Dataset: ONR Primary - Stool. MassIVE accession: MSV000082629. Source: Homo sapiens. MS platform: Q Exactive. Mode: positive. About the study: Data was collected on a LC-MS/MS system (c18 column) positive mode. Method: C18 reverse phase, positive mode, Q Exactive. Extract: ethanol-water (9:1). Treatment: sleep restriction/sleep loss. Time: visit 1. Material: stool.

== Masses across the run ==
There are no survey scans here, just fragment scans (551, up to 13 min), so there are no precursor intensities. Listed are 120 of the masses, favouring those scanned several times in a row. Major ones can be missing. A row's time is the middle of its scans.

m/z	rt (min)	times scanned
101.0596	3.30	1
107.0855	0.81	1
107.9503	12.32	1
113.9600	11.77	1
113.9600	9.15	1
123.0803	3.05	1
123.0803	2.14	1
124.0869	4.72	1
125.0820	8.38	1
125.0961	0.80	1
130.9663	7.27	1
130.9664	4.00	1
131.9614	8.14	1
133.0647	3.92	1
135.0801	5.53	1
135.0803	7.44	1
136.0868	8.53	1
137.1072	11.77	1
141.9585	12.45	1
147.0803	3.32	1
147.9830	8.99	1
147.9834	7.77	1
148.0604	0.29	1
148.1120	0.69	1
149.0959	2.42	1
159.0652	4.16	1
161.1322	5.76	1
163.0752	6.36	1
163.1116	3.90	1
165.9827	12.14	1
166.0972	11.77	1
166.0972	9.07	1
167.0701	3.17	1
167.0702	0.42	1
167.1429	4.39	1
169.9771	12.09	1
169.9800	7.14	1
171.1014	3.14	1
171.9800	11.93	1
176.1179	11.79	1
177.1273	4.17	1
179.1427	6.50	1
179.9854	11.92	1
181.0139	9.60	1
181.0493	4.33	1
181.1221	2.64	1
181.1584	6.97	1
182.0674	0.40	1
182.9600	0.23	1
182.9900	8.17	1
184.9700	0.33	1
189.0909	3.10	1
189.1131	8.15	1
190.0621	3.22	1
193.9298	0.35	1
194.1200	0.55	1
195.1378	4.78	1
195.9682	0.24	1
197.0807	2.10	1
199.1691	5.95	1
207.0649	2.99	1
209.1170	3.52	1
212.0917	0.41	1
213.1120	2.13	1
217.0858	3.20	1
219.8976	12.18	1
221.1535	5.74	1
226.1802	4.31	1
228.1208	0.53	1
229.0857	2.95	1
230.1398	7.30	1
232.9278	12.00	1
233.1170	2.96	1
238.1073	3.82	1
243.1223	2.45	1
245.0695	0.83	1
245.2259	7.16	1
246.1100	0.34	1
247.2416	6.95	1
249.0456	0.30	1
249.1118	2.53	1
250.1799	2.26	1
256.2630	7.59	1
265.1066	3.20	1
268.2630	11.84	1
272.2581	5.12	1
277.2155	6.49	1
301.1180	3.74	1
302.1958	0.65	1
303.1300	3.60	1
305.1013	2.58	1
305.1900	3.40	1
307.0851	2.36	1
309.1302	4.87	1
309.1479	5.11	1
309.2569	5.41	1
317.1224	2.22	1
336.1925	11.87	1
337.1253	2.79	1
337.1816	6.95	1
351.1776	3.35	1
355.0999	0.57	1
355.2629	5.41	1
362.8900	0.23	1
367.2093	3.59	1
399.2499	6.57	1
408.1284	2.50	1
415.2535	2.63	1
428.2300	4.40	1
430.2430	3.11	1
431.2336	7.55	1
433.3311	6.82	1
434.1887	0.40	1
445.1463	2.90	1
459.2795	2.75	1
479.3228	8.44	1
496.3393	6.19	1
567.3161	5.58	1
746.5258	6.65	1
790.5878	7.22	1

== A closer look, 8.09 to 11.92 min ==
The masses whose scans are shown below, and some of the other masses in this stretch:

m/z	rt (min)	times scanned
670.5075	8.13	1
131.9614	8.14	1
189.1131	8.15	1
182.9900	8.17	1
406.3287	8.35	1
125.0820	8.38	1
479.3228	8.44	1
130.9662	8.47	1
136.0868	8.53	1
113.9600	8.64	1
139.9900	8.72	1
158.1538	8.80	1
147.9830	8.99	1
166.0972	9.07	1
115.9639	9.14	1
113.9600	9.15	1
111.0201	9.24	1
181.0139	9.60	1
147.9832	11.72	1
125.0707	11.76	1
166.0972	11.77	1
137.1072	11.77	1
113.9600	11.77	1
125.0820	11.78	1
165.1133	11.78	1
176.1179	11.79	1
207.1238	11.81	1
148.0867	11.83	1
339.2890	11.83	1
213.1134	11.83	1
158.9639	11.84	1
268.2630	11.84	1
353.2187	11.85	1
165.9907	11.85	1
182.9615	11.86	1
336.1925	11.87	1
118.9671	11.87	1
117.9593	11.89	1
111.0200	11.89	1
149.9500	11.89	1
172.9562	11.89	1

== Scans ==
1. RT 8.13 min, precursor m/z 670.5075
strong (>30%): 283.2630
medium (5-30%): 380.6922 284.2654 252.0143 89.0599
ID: Tentatively CCCCCCCCCCCCCCCC(=O)OCCOCCOCCOCCOCCOCCOCCOCCOCCO or a related isomer (C34H68O11, [M+NH4]+). Class: Fatty Acyls.
Fragment ions: 283.2630 = C18H35O2+ | 89.0599 = C4H9O2+

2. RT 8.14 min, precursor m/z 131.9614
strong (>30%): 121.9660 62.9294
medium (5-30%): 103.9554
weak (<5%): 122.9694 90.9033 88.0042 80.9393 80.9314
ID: Reads as inorganic or metal-containing ion.

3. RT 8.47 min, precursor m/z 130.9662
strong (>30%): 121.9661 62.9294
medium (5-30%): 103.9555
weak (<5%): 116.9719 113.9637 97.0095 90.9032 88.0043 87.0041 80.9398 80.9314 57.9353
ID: Reads as inorganic or metal-containing ion.

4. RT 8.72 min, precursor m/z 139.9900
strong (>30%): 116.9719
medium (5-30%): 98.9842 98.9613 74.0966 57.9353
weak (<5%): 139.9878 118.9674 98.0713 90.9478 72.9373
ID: Reads as inorganic or metal-containing ion.

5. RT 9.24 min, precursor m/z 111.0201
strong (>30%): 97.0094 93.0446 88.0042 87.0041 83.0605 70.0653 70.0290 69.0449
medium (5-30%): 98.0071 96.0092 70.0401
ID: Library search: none. No confident formula.

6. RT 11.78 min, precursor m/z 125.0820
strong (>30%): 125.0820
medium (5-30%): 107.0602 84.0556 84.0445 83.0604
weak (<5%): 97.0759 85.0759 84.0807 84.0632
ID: Composition C5H9N4+; not identified further.
Fragment ions: 125.0820 = C5H9N4+ (precursor) | 85.0759 = C4H9N2+ (CN2 lost) | 84.0556 = C3H6N3+ (C2H3N lost) | 83.0604 = C4H7N2+ (CH2N2 lost)

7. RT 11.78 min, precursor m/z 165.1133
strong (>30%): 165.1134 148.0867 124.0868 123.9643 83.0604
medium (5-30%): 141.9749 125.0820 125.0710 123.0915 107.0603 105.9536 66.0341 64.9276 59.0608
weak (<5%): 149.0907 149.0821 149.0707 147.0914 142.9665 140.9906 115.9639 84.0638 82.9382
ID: Composition C8H13N4+; not identified further.
Fragment ions: 165.1134 = C8H13N4+ (precursor) | 149.0821 = C7H9N4+ (CH4 lost) | 148.0867 = C8H10N3+ (NH3 lost) | 125.0820 = C5H9N4+ (C3H4 lost) | 124.0868 = C6H10N3+ (C2H3N lost) | 123.0915 = C7H11N2+ (CH2N2 lost) | 107.0603 = C6H7N2+ (C2H6N2 lost) | 83.0604 = C4H7N2+ (C4H6N2 lost) | 66.0341 = C4H4N+ (C4H9N3 lost) | 59.0608 = C2H7N2+

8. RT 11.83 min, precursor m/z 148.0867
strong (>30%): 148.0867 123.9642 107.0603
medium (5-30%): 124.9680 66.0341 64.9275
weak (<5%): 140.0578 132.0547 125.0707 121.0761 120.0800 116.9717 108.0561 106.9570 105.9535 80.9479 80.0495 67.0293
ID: Composition C8H10N3+; not identified further.

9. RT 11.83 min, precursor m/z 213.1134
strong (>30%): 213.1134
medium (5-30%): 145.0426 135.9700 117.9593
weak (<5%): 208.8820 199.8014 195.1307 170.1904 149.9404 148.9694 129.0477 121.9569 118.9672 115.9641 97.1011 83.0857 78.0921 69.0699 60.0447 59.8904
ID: Reads as inorganic or metal-containing ion. This scan alone may not settle the call.

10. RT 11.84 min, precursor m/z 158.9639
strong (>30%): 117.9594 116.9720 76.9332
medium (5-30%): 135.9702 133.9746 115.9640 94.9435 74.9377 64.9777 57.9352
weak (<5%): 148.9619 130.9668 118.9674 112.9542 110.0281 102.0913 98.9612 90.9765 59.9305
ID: Reads as salt cluster ion.

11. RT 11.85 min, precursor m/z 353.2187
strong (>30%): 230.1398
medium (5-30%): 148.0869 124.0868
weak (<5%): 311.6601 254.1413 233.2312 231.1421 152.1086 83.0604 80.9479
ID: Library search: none. No confident formula. By mass alone: 148.0869 C8H10N3+, 124.0868 C6H10N3+.

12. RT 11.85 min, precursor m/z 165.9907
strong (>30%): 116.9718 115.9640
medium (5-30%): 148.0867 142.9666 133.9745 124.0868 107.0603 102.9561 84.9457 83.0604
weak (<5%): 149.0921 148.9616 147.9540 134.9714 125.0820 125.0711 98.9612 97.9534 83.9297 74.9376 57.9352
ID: Reads as inorganic or metal-containing ion.

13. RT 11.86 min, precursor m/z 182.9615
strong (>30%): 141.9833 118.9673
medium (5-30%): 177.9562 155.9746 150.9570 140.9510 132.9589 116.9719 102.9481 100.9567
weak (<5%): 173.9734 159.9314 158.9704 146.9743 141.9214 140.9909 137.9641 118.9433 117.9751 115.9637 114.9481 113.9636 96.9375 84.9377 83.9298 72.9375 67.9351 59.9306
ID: Reads as inorganic or metal-containing ion.

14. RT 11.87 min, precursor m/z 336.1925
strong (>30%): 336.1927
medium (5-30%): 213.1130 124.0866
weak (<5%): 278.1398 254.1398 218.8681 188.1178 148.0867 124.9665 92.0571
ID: Ion formula probably C18H22N7+.
Fragment ions: 336.1927 = C18H22N7+ (precursor) | 278.1398 = C16H16N5+ (C2H6N2 lost) | 254.1398 = C14H16N5+ (C4H6N2 lost) | 213.1130 = C12H13N4+ | 188.1178 = C11H14N3+ | 148.0867 = C8H10N3+ | 124.0866 = C6H10N3+

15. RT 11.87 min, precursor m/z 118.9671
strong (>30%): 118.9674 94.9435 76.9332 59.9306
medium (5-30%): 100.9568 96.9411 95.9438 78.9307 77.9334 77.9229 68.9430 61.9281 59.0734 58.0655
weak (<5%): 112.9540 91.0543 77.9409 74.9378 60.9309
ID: Reads as inorganic or metal-containing ion.

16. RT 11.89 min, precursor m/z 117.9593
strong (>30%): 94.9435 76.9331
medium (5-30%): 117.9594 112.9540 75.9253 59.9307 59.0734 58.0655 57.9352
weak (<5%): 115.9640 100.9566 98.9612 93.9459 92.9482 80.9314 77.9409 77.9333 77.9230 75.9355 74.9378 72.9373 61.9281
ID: Reads as inorganic or metal-containing ion.

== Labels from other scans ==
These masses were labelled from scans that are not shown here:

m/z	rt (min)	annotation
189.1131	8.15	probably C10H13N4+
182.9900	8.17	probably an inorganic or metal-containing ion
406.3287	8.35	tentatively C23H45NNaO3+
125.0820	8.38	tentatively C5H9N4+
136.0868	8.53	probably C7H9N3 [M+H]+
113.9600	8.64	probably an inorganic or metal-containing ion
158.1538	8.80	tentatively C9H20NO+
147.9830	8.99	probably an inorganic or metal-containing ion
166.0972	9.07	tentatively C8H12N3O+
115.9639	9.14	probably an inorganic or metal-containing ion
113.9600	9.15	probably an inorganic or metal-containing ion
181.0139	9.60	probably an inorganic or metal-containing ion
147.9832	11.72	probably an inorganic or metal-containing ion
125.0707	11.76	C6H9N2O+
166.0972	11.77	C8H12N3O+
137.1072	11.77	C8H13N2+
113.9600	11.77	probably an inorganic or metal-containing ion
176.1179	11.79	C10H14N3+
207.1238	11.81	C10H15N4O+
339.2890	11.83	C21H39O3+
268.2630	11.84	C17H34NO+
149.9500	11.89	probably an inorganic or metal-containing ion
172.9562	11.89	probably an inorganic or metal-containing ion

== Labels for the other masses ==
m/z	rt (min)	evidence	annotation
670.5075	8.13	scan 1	tentatively CCCCCCCCCCCCCCCC(=O)OCCOCCOCCOCCOCCOCCOCCOCCOCCO or an isomer, C34H68O11 [M+NH4]+, usually a lab contaminant
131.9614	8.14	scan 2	probably an inorganic or metal-containing ion
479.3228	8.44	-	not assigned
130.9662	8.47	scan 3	probably an inorganic or metal-containing ion
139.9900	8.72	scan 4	probably an inorganic or metal-containing ion
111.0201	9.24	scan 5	not assigned
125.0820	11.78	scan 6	C5H9N4+
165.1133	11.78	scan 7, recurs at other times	C8H13N4+ (perhaps background, or a peak's tail)
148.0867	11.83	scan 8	probably C8H10N3+
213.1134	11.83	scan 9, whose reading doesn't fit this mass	not assigned
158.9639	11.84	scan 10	probably a salt cluster ion
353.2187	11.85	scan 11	not assigned
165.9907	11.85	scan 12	probably an inorganic or metal-containing ion
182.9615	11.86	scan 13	probably an inorganic or metal-containing ion
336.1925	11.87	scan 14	tentatively C18H22N7+
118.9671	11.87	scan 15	probably an inorganic or metal-containing ion
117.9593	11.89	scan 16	probably an inorganic or metal-containing ion
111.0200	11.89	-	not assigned